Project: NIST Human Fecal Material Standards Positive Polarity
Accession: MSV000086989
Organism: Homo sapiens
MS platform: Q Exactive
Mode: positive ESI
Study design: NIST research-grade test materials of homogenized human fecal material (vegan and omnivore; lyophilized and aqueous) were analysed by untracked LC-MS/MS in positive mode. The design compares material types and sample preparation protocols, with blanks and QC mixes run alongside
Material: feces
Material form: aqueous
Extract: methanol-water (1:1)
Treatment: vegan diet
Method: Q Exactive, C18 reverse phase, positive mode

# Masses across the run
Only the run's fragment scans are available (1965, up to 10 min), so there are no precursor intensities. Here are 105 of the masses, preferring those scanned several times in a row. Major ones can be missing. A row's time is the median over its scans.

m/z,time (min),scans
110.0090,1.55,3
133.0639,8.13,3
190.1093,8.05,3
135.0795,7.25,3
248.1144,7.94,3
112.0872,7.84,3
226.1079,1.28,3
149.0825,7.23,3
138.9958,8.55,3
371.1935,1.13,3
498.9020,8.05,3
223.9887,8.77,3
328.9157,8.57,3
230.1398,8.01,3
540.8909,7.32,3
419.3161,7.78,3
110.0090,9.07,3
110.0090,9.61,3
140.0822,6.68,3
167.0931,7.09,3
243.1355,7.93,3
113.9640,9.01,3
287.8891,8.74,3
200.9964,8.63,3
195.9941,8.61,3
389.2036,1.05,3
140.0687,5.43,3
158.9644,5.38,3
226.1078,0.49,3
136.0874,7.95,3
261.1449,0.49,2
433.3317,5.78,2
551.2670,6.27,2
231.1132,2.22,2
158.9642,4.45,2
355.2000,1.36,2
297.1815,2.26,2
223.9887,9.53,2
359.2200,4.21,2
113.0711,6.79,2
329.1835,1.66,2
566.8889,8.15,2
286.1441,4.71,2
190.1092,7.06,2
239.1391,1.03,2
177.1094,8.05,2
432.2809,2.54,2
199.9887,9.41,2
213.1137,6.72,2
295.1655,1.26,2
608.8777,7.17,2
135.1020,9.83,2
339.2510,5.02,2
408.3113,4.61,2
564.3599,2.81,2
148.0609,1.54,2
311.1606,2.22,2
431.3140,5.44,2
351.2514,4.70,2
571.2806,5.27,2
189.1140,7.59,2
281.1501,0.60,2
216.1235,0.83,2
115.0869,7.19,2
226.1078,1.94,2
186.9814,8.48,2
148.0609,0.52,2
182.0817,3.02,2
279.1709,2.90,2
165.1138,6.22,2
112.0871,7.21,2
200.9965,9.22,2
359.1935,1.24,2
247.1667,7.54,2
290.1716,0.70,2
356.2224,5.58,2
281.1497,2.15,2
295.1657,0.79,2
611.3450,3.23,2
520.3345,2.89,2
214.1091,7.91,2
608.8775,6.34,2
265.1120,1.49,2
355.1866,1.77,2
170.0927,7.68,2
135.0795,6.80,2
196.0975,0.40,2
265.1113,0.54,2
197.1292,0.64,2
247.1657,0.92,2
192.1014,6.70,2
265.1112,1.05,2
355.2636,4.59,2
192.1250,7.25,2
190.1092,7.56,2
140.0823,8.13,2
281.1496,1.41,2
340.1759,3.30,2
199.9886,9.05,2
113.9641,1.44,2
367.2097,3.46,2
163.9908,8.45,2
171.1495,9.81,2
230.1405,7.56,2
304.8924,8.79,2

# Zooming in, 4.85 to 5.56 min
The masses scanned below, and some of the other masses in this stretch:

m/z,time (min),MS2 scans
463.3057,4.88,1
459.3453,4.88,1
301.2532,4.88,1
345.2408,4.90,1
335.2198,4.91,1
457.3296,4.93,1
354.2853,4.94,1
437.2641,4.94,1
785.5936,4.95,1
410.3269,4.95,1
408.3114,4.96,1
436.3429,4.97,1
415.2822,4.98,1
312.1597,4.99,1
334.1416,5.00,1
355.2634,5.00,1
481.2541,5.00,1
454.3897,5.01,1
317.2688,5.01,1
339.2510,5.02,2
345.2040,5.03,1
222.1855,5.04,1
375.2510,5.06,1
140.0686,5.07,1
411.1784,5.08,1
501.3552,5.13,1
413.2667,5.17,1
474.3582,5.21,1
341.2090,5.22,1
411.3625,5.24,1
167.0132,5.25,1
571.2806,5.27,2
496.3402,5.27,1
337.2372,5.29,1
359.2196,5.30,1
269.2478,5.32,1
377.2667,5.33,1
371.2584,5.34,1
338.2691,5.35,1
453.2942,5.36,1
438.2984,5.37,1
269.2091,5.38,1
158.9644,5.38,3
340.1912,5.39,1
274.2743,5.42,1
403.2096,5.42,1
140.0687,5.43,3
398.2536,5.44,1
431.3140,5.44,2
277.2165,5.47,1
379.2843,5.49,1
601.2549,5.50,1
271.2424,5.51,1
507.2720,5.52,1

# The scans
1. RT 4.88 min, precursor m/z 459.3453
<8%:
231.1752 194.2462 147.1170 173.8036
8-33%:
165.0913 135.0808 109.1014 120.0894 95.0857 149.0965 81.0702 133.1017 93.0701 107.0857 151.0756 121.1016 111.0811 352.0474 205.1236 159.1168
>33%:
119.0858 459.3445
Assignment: Ion C27H48NaO4+, likely [M+Na]+ of C27H48O4; structure open. This ion alone may not settle the call. Confidence 0.74.
Peak formulas, by exact mass: 81.0702 C6H9+; 93.0701 C7H9+; 95.0857 C7H11+; 107.0857 C8H11+; 109.1014 C8H13+; 111.0811 C7H11O+; 119.0858 C9H11+; 121.1016 C9H13+; 133.1017 C10H13+; 135.0808 C9H11O+; 147.1170 C11H15+; 149.0965 C10H13O+; 151.0756 C9H11O2+; 159.1168 C12H15+; 165.0913 C10H13O2+; 205.1236 C13H17O2+; 231.1752 C16H23O+; 459.3445 C27H48NaO4+ precursor

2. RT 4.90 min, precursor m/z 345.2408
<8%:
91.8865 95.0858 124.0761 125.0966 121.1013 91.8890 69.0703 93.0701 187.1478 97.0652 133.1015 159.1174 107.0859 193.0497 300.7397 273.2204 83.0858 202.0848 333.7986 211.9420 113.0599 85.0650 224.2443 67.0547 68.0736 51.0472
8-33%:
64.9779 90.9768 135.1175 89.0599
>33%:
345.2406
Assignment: Small ions: 135.1175 C10H15+, 133.1015 C10H13+, 125.0966 C8H13O+, 124.0761 C7H10NO+, 121.1013 C9H13+, 113.0599 C6H9O2+, 107.0859 C8H11+, 97.0652 C6H9O+, 95.0858 C7H11+, 93.0701 C7H9+, 89.0599 C4H9O2+, 85.0650 C5H9O+, 83.0858 C6H11+, 69.0703 C5H9+, 67.0547 C5H7+. Often a marker: 89.0599 (polyethylene glycol unit); isomers are possible.

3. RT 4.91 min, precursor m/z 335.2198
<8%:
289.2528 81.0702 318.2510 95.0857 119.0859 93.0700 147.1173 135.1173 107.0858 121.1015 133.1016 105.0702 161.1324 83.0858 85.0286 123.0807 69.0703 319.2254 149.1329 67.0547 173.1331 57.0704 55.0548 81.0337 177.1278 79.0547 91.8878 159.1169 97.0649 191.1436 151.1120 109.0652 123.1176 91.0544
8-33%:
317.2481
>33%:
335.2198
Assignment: Ion C18H32NaO4+, likely [M+Na]+ of C18H32O4; structure open.

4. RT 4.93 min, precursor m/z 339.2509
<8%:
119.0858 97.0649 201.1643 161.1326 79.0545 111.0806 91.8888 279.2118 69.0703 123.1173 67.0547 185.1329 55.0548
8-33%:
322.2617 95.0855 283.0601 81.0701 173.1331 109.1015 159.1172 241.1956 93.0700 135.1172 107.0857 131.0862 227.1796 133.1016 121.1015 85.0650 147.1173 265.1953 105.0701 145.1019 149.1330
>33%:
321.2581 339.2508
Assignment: Ion formula C18H36NaO4+; adduct and structure open. This ion alone may not settle the call.

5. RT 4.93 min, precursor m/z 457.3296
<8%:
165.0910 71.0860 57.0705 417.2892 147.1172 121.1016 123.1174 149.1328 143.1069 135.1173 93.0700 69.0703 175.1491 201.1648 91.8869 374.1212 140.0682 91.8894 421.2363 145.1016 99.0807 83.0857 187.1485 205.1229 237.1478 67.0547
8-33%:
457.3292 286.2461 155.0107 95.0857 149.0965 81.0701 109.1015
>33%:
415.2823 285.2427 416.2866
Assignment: Ion C27H46NaO4+, likely [M+Na]+ of C27H46O4; structure open. This ion alone may not settle the call. Confidence 0.75.
Peak formulas, by exact mass: 57.0705 C4H9+; 69.0703 C5H9+; 71.0860 C5H11+; 81.0701 C6H9+; 83.0857 C6H11+; 93.0700 C7H9+; 95.0857 C7H11+; 99.0807 C6H11O+; 109.1015 C8H13+; 121.1016 C9H13+; 123.1174 C9H15+; 135.1173 C10H15+; 143.1069 C8H15O2+; 145.1016 C11H13+; 147.1172 C11H15+; 149.0965 C10H13O+; 149.1328 C11H17+; 165.0910 C10H13O2+; 175.1491 C13H19+; 187.1485 C14H19+; 201.1648 C15H21+; 205.1229 C13H17O2+; 285.2427 C17H33O3+ loss of C10H13NaO; 415.2823 C24H40NaO4+ loss of C3H6; 457.3292 C27H46NaO4+ precursor

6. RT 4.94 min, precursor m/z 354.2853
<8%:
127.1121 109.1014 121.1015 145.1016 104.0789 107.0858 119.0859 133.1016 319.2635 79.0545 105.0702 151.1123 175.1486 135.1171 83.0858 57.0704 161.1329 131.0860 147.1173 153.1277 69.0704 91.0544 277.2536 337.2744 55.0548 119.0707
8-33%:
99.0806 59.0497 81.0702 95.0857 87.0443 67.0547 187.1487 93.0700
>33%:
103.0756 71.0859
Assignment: Ion C17H40NO6+, likely [M+NH4]+ of C17H36O6; structure open. A better scan would help confirm this. Confidence 0.84.
Chance of each structure for C17H36O6 [M+NH4]+: 0.43 CCCCOCCOCCOCOCCOCCOCCCC; 0.05 CC(C)COCCOCCOCOCCOCCOCC(C)C; 0.52 none of these
Peak formulas, by exact mass: 57.0704 C4H9+; 59.0497 C3H7O+; 67.0547 C5H7+; 71.0859 C5H11+; 79.0545 C6H7+; 81.0702 C6H9+; 83.0858 C6H11+; 87.0443 C4H7O2+; 93.0700 C7H9+; 95.0857 C7H11+; 99.0806 C6H11O+; 103.0756 C5H11O2+; 105.0702 C8H9+; 107.0858 C8H11+; 109.1014 C8H13+; 119.0859 C9H11+; 121.1015 C9H13+; 127.1121 C8H15O+; 133.1016 C10H13+; 135.1171 C10H15+; 145.1016 C11H13+; 151.1123 C10H15O+; 175.1486 C13H19+; 187.1487 C14H19+

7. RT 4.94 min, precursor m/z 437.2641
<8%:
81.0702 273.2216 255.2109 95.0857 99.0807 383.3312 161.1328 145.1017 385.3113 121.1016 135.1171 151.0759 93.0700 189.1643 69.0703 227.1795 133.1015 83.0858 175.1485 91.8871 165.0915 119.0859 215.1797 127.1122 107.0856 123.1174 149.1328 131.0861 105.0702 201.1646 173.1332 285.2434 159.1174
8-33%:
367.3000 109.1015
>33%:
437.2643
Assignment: Small ions: 173.1332 C13H17+, 165.0915 C10H13O2+, 161.1328 C12H17+, 159.1174 C12H15+, 151.0759 C9H11O2+, 149.1328 C11H17+, 145.1017 C11H13+, 135.1171 C10H15+, 133.1015 C10H13+, 131.0861 C10H11+, 127.1122 C8H15O+, 123.1174 C9H15+, 121.1016 C9H13+, 119.0859 C9H11+, 109.1015 C8H13+, 107.0856 C8H11+, 105.0702 C8H9+, 99.0807 C6H11O+, 95.0857 C7H11+, 93.0700 C7H9+, 83.0858 C6H11+, 81.0702 C6H9+, 69.0703 C5H9+.

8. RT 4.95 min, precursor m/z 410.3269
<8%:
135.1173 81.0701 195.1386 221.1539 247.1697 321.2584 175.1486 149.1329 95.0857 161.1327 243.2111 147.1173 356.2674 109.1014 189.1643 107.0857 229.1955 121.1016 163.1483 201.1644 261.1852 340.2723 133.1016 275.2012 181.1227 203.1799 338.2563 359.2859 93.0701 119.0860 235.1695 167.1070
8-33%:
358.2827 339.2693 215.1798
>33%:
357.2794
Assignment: Neutral formula C24H40O4 ([M+NH4]+); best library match Deoxycholic acid, SMILES CC(CCC(=O)O)C1CCC2C3CCC4CC(O)CCC4(C)C3CC(O)C12C. Ambiguous: ChenoDeoxyCholic acid (CC(CCC(=O)O)C1CCC2C3C(O)CC4CC(O)CCC4(C)C3CCC12C) fits too.
Peak formulas, by exact mass: 81.0701 C6H9+; 93.0701 C7H9+; 95.0857 C7H11+; 107.0857 C8H11+; 109.1014 C8H13+; 119.0860 C9H11+; 121.1016 C9H13+; 133.1016 C10H13+; 135.1173 C10H15+; 147.1173 C11H15+; 149.1329 C11H17+; 161.1327 C12H17+; 163.1483 C12H19+; 175.1486 C13H19+; 181.1227 C11H17O2+; 189.1643 C14H21+; 195.1386 C12H19O2+; 201.1644 C15H21+; 215.1798 C16H23+; 221.1539 C14H21O2+ loss of C10H23NO2; 321.2584 C24H33+; 339.2693 C24H35O+; 357.2794 C24H37O2+ loss of 2 H2O + NH3

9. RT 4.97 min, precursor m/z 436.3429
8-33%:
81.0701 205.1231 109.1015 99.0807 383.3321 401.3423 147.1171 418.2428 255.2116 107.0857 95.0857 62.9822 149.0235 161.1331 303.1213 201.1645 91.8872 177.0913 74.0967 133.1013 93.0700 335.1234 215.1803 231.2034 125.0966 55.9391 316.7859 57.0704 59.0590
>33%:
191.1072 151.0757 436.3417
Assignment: Tentative composition C26H46NO4+. Confidence 0.88.
Chance of each structure for C26H42O4 [M+NH4]+: 0.26 Maxacalcitol, C=C1C(=CC=C2CCCC3(C)C2CCC3C(C)OCCC(C)(C)O)CC(O)CC1O; 0.07 C=C1C(=CC=C2CCCC3(C)C2CCC3C(C)COCC(C)(C)O)CC(O)CC1O; 0.04 CCCCCCOC(=O)OC1CCC2C3CCC4=CC(O)CCC4(C)C3CCC12C; 0.63 none of these
Peak formulas, by exact mass: 57.0704 C4H9+; 74.0967 C4H12N+; 81.0701 C6H9+; 93.0700 C7H9+; 95.0857 C7H11+; 99.0807 C6H11O+; 107.0857 C8H11+; 109.1015 C8H13+; 125.0966 C8H13O+; 133.1013 C10H13+; 147.1171 C11H15+; 149.0235 C8H5O3+; 151.0757 C9H11O2+; 161.1331 C12H17+; 177.0913 C11H13O2+; 191.1072 C12H15O2+; 201.1645 C15H21+; 205.1231 C13H17O2+; 215.1803 C16H23+; 436.3417 C26H46NO4+ precursor

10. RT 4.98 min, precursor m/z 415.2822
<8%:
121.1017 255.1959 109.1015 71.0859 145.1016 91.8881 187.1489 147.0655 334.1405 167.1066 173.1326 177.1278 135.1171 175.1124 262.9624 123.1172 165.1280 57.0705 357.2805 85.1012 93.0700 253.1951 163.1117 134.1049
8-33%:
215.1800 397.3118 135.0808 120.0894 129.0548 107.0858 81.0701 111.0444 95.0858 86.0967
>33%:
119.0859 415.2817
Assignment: Comes out with scan 8, and the two masses fit one molecule, C24H40O4, as [M+NH4]+ there and [M+Na]+ here. So this ion is probably C24H40NaO4+.
Chance of each structure for C24H40O4 [M+Na]+: 0.20 Deoxycholic acid, CC(CCC(=O)O)C1CCC2C3CCC4CC(O)CCC4(C)C3CC(O)C12C; 0.10 CC(CCC(=O)O)C1CCC2C3CCC4CC(O)CCC4(C)C3C(O)CC12C; 0.07 Hyodeoxycholic acid, CC(CCC(=O)O)C1CCC2C3CC(O)C4CC(O)CCC4(C)C3CCC12C; 0.07 ChenoDeoxyCholic acid, CC(CCC(=O)O)C1CCC2C3C(O)CC4CC(O)CCC4(C)C3CCC12C; 0.06 CC(CCC(=O)O)C1CC(O)C2C3CCC4CC(O)CCC4(C)C3CCC12C; 0.50 none of these
Peak formulas, by exact mass: 57.0705 C4H9+; 71.0859 C5H11+; 81.0701 C6H9+; 85.1012 C6H13+; 93.0700 C7H9+; 95.0858 C7H11+; 107.0858 C8H11+; 109.1015 C8H13+; 111.0444 C6H7O2+; 119.0859 C9H11+; 121.1017 C9H13+; 123.1172 C9H15+; 129.0548 C6H9O3+; 135.0808 C9H11O+; 135.1171 C10H15+; 145.1016 C11H13+; 147.0655 C6H11O4+; 163.1117 C11H15O+; 165.1280 C11H17O+; 167.1066 C10H15O2+; 173.1326 C13H17+; 175.1124 C12H15O+; 177.1278 C12H17O+; 187.1489 C14H19+; 215.1800 C16H23+; 255.1959 C15H27O3+ loss of C9H13NaO; 357.2805 C24H37O2+; 415.2817 C24H40NaO4+ precursor

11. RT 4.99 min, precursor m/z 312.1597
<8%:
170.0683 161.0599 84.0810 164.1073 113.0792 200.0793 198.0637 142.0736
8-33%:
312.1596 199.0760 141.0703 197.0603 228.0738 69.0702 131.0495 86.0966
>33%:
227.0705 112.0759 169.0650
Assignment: [M+H]+ of C19H21NO3, probably Piperettine, O=C(C=CC=CC=Cc1ccc2c(c1)OCO2)N1CCCCC1. Confidence 0.72. Class: Benzodioxoles.
Chance of each structure for C19H21NO3 [M+H]+: 0.72 Piperettine, O=C(C=CC=CC=Cc1ccc2c(c1)OCO2)N1CCCCC1; 0.28 none of these
Peak formulas, by exact mass: 69.0702 C5H9+; 84.0810 C5H10N+ tetrahydropyridinium (piperidine type); 86.0966 C5H12N+ (*N1CCCCC1); 112.0759 C6H10NO+ (*C(=O)N1CCCCC1); 131.0495 C9H7O+ loss of C10H15NO2; 141.0703 C11H9+ loss of C8H13NO3; 161.0599 C10H9O2+ loss of C9H13NO; 164.1073 C10H14NO+ (*C=CC=CC(=O)N1CCCCC1); 169.0650 C12H9O+ loss of C7H13NO2; 197.0603 C13H9O2+ loss of C6H13NO; 199.0760 C13H11O2+ (*C=CC=CC=Cc1ccc2c(c1)OCO2); 227.0705 C14H11O3+ (*C(=O)C=CC=CC=Cc1ccc2c(c1)OCO2); 312.1596 C19H22NO3+ precursor

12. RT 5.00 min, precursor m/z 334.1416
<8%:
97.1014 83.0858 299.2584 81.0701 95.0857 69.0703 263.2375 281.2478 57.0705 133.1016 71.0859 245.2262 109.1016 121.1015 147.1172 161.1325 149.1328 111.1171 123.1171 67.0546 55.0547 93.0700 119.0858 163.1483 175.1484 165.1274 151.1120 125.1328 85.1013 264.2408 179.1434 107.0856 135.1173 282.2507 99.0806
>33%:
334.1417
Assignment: Elutes with scan 11, and the two masses fit one molecule, C19H21NO3, as [M+H]+ there and [M+Na]+ here. So this ion is probably C19H21NNaO3+.
Peak formulas, by exact mass: 55.0547 C4H7+; 57.0705 C4H9+; 67.0546 C5H7+; 69.0703 C5H9+; 71.0859 C5H11+; 81.0701 C6H9+; 83.0858 C6H11+; 85.1013 C6H13+; 93.0700 C7H9+; 95.0857 C7H11+; 97.1014 C7H13+; 99.0806 C6H11O+; 107.0856 C8H11+; 109.1016 C8H13+; 111.1171 C8H15+; 119.0858 C9H11+; 121.1015 C9H13+; 123.1171 C9H15+; 125.1328 C9H17+; 133.1016 C10H13+; 135.1173 C10H15+ loss of C9H6NNaO3; 147.1172 C11H15+ loss of C8H6NNaO3; 149.1328 C11H17+ loss of C8H4NNaO3; 151.1120 C10H15O+ loss of C9H6NNaO2; 161.1325 C12H17+ loss of C7H4NNaO3; 165.1274 C11H17O+ loss of C8H4NNaO2; 175.1484 C13H19+ loss of C6H2NNaO3; 334.1417 C19H21NNaO3+ precursor

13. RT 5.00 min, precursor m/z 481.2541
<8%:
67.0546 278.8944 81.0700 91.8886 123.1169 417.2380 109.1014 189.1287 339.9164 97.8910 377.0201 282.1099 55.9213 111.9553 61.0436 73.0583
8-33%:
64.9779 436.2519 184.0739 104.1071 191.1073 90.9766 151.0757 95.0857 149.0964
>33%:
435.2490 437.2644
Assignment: Mass differences fit CO2 to 437.2644, CH2O2 to 435.2490. Small ions: 151.0757 C9H11O2+, 149.0964 C10H13O+, 123.1169 C9H15+, 109.1014 C8H13+, 104.1071 C5H14NO+, 95.0857 C7H11+, 81.0700 C6H9+, 67.0546 C5H7+.

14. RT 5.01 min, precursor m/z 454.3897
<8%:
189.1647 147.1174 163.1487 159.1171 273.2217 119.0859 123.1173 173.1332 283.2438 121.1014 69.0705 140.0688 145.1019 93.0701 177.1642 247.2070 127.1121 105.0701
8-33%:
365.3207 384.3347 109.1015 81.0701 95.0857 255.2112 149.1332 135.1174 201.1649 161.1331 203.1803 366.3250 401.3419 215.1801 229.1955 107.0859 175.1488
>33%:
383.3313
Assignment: Ion C27H52NO4+, likely [M+NH4]+ of C27H48O4; structure open. Confidence 0.97. Class: Steroids and steroid derivatives.
Chance of each structure for C27H48O4 [M+NH4]+: 0.11 Cholestane-3,7,12,25-tetrol, CC(CCCC(C)(C)O)C1CCC2C3C(O)CC4CC(O)CCC4(C)C3CC(O)C12C; 0.08 5beta-cholestane-3alpha,7alpha,12alpha,26-tetrol, CC(CO)CCCC(C)C1CCC2C3C(O)CC4CC(O)CCC4(C)C3CC(O)C12C; 0.05 5beta-cholestane-3alpha,7alpha,12alpha,24-tetrol, CC(C)C(O)CCC(C)C1CCC2C3C(O)CC4CC(O)CCC4(C)C3CC(O)C12C; 0.03 5beta-Cholestane-3alpha,7alpha,12alpha,23-tetrol, CC(C)CC(O)CC(C)C1CCC2C3C(O)CC4CC(O)CCC4(C)C3CC(O)C12C; 0.73 none of these
Peak formulas, by exact mass: 69.0705 C5H9+; 81.0701 C6H9+; 93.0701 C7H9+; 95.0857 C7H11+; 107.0859 C8H11+; 109.1015 C8H13+; 119.0859 C9H11+; 121.1014 C9H13+; 123.1173 C9H15+; 135.1174 C10H15+; 145.1019 C11H13+; 147.1174 C11H15+; 149.1332 C11H17+; 159.1171 C12H15+; 161.1331 C12H17+; 163.1487 C12H19+; 173.1332 C13H17+; 175.1488 C13H19+; 177.1642 C13H21+; 189.1647 C14H21+; 201.1649 C15H21+; 203.1803 C15H23+; 215.1801 C16H23+; 229.1955 C17H25+; 247.2070 C17H27O+; 365.3207 C27H41+; 383.3313 C27H43O+; 401.3419 C27H45O2+ loss of 2 H2O + NH3

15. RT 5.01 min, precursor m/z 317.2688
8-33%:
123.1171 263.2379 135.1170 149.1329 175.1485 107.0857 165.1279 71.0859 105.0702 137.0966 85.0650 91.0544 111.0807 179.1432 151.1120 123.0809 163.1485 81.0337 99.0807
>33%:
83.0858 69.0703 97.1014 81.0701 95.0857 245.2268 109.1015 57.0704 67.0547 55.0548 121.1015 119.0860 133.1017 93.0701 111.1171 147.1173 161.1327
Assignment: Likely 9,10-Dihydroxystearic acid, CCCCCCCCC(O)C(O)CCCCCCCC(=O)O or a close isomer (C18H36O4, [M+H]+). Confidence 0.84. Class: Fatty Acyls.
Peak formulas, by exact mass: 55.0548 C4H7+; 57.0704 C4H9+; 67.0547 C5H7+; 69.0703 C5H9+; 71.0859 C5H11+; 81.0337 C5H5O+; 81.0701 C6H9+; 83.0858 C6H11+; 85.0650 C5H9O+; 91.0544 C7H7+; 93.0701 C7H9+; 95.0857 C7H11+; 97.1014 C7H13+; 99.0807 C6H11O+; 105.0702 C8H9+; 107.0857 C8H11+; 109.1015 C8H13+; 111.0807 C7H11O+; 111.1171 C8H15+; 119.0860 C9H11+; 121.1015 C9H13+; 123.0809 C8H11O+; 123.1171 C9H15+; 133.1017 C10H13+; 135.1170 C10H15+; 137.0966 C9H13O+; 147.1173 C11H15+; 149.1329 C11H17+; 151.1120 C10H15O+; 161.1327 C12H17+; 163.1485 C12H19+; 165.1279 C11H17O+; 245.2268 C18H29+; 263.2379 C18H31O+ loss of 3 H2O

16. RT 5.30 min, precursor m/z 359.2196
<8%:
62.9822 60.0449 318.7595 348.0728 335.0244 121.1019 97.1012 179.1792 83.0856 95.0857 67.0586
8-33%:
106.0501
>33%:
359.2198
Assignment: Ion formula C20H32NaO4+; adduct and structure open. This ion alone may not settle the call.

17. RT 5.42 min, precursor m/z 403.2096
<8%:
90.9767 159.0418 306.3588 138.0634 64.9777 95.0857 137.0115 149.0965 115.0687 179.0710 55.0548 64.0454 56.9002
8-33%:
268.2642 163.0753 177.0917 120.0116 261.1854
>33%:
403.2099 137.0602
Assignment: [M+Na]+ of C21H32O6; a weak lead is Diacetoxy-6-gingerdiol, CCCCCC(CC(CCc1ccc(O)c(OC)c1)OC(C)=O)OC(C)=O or something close to it. Confidence 0.64. Class: Fatty Acyls.
Peak formulas, by exact mass: 55.0548 C4H7+; 95.0857 C7H11+; 137.0602 C8H9O2+; 149.0965 C10H13O+; 159.0418 C8H8NaO2+; 163.0753 C10H11O2+; 177.0917 C11H13O2+; 179.0710 C10H11O3+; 261.1854 C17H25O2+ loss of C4H7NaO4; 403.2099 C21H32NaO6+ precursor

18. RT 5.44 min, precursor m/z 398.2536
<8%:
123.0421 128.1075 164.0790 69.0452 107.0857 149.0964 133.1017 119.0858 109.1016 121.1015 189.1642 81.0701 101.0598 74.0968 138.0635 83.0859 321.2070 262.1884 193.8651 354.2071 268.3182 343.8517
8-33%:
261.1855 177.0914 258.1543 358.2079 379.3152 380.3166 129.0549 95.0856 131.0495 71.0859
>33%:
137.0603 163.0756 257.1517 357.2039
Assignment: Comes out with scan 17, and the two masses fit one molecule, C21H32O6, as [M+Na]+ there and [M+NH4]+ here. So this ion is probably C21H36NO6+.
Peak formulas, by exact mass: 71.0859 C5H11+; 81.0701 C6H9+; 83.0859 C6H11+; 95.0856 C7H11+; 101.0598 C5H9O2+; 107.0857 C8H11+; 109.1016 C8H13+; 119.0858 C9H11+; 121.1015 C9H13+; 129.0549 C6H9O3+; 131.0495 C9H7O+; 133.1017 C10H13+; 137.0603 C8H9O2+; 149.0964 C10H13O+; 163.0756 C10H11O2+; 177.0914 C11H13O2+; 189.1642 C14H21+; 261.1855 C17H25O2+ loss of C4H11NO4; 321.2070 C19H29O4+ loss of C2H7NO2

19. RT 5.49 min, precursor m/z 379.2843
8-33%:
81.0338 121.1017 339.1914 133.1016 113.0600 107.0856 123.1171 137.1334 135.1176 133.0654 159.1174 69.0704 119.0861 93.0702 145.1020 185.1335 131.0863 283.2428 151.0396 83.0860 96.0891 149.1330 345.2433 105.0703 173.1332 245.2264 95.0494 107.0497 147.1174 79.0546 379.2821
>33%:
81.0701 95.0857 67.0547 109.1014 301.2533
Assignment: Ion C23H39O4+, likely [M+H]+ of C23H38O4; structure open. Confidence 0.81.
Chance of each structure for C23H38O4 [M+H]+: 0.18 Persenone A, CCCCCC=CCC=CCCCCCC=CC(=O)CC(O)COC(C)=O; 0.82 none of these
Peak formulas, by exact mass: 67.0547 C5H7+; 69.0704 C5H9+; 79.0546 C6H7+; 81.0338 C5H5O+; 81.0701 C6H9+; 83.0860 C6H11+; 93.0702 C7H9+; 95.0494 C6H7O+; 95.0857 C7H11+; 105.0703 C8H9+; 107.0497 C7H7O+; 107.0856 C8H11+; 109.1014 C8H13+; 113.0600 C6H9O2+; 119.0861 C9H11+; 121.1017 C9H13+; 123.1171 C9H15+; 131.0863 C10H11+; 133.0654 C9H9O+; 133.1016 C10H13+; 135.1176 C10H15+; 137.1334 C10H17+; 145.1020 C11H13+; 147.1174 C11H15+; 149.1330 C11H17+; 151.0396 C8H7O3+; 159.1174 C12H15+; 173.1332 C13H17+; 185.1335 C14H17+; 245.2264 C18H29+ loss of C5H10O4; 283.2428 C21H31+; 301.2533 C21H33O+ loss of C2H6O3; 345.2433 C22H33O3+; 379.2821 C23H39O4+ precursor

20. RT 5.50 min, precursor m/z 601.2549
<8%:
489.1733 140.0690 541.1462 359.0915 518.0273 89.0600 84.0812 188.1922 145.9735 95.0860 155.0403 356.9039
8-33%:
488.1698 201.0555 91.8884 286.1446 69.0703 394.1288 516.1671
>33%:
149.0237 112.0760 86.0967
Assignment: Ion C34H37N2O8+, likely [M+H]+ of C34H36N2O8; structure open. Confidence 0.77. Class: Benzodioxoles.
Peak formulas, by exact mass: 69.0703 C5H9+; 84.0812 C5H10N+; 86.0967 C5H12N+; 95.0860 C7H11+; 112.0760 C6H10NO+; 149.0237 C8H5O3+; 201.0555 C12H9O3+; 286.1446 C17H20NO3+; 359.0915 C22H15O5+; 394.1288 C22H20NO6+; 516.1671 C29H26NO8+ loss of C5H11N

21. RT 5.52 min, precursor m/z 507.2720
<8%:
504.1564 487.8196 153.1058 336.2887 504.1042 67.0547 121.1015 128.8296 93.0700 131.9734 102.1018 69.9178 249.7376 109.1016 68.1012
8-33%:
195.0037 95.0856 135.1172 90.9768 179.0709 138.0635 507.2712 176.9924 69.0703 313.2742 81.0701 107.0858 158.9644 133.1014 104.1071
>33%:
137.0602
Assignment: Small ions: 137.0602 C8H9O2+, 135.1172 C10H15+, 133.1014 C10H13+, 121.1015 C9H13+, 109.1016 C8H13+, 107.0858 C8H11+, 104.1071 C5H14NO+, 95.0856 C7H11+, 93.0700 C7H9+, 81.0701 C6H9+, 69.0703 C5H9+, 67.0547 C5H7+.

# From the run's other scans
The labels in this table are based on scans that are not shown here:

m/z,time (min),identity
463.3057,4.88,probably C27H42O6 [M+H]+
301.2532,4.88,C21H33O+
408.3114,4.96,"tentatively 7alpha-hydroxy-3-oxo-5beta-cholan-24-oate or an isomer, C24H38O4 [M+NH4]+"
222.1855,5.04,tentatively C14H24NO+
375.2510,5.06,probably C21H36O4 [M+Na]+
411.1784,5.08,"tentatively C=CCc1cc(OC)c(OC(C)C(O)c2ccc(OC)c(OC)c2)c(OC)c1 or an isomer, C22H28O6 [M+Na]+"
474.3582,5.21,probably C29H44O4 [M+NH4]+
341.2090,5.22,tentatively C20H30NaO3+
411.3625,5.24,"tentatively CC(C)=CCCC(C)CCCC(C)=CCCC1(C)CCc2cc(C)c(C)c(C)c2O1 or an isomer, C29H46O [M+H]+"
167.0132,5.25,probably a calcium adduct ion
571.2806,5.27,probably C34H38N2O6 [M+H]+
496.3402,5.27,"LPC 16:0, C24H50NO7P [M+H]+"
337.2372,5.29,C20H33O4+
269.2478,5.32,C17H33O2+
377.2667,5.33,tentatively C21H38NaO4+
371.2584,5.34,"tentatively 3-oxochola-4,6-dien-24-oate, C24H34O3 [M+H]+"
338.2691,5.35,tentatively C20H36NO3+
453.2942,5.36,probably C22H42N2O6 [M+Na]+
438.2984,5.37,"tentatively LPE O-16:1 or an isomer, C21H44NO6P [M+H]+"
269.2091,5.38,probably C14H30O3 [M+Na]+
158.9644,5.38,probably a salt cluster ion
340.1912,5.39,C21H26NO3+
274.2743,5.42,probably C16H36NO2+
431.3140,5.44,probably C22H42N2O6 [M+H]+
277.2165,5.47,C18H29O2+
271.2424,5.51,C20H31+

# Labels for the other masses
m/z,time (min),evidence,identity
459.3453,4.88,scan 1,probably C27H48O4 [M+Na]+
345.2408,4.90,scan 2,unknown
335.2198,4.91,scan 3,probably C18H32O4 [M+Na]+
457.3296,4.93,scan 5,probably C27H46O4 [M+Na]+
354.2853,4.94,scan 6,probably C17H36O6 [M+NH4]+
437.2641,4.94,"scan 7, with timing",probably [M+2Na-H]+ of the molecule that gives 410.3269 (putatively Deoxycholic acid or an isomer)
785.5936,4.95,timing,probably [2M+H]+ of the molecule that gives 410.3269 (putatively Deoxycholic acid or an isomer)
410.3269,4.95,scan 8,"putatively Deoxycholic acid or an isomer, C24H40O4 [M+NH4]+"
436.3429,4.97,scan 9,tentatively C26H46NO4+
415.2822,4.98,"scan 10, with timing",probably [M+Na]+ of the molecule that gives 410.3269 (putatively Deoxycholic acid or an isomer)
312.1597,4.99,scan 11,"likely Piperettine, C19H21NO3 [M+H]+"
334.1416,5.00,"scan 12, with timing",probably [M+Na]+ of the molecule that gives 312.1597 (likely Piperettine)
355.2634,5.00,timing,probably [M+H-2H2O]+ of the molecule that gives 408.3114 (tentatively 7alpha-hydroxy-3-oxo-5beta-cholan-24-oate or an isomer)
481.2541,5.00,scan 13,unknown
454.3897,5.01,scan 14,probably C27H48O4 [M+NH4]+
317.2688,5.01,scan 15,"likely 9,10-Dihydroxystearic acid or an isomer, C18H36O4 [M+H]+"
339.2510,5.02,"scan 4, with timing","probably [M+Na]+ of the molecule that gives 317.2688 (likely 9,10-Dihydroxystearic acid or an isomer)"
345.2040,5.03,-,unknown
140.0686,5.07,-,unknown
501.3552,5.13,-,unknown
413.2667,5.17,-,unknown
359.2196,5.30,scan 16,probably C20H32NaO4+
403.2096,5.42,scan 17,"tentatively Diacetoxy-6-gingerdiol or an isomer, C21H32O6 [M+Na]+"
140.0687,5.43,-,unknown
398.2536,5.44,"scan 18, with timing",probably [M+NH4]+ of the molecule that gives 403.2096 (tentatively Diacetoxy-6-gingerdiol or an isomer)
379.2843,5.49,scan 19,probably C23H38O4 [M+H]+
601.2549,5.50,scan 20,probably C34H36N2O8 [M+H]+
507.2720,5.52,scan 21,unknown

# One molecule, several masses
- At 4.95 min, 4 masses probably come from one molecule, putatively Deoxycholic acid or an isomer (C24H40O4): 410.3269 [M+NH4]+, 415.2822 [M+Na]+, 437.2641 [M+2Na-H]+ and 785.5936 [2M+H]+.
- At 4.96 min, 2 masses probably come from one molecule, tentatively 7alpha-hydroxy-3-oxo-5beta-cholan-24-oate or an isomer (C24H38O4): 408.3114 [M+NH4]+ and 355.2634 [M+H-2H2O]+.
- At 4.99 min, 2 masses probably come from one molecule, likely Piperettine (C19H21NO3): 312.1597 [M+H]+ and 334.1416 [M+Na]+.
- At 5.01 min, 2 masses probably come from one molecule, likely 9,10-Dihydroxystearic acid or an isomer (C18H36O4): 317.2688 [M+H]+ and 339.2510 [M+Na]+.
- At 5.42 min, 2 masses probably come from one molecule, tentatively Diacetoxy-6-gingerdiol or an isomer (C21H32O6): 403.2096 [M+Na]+ and 398.2536 [M+NH4]+.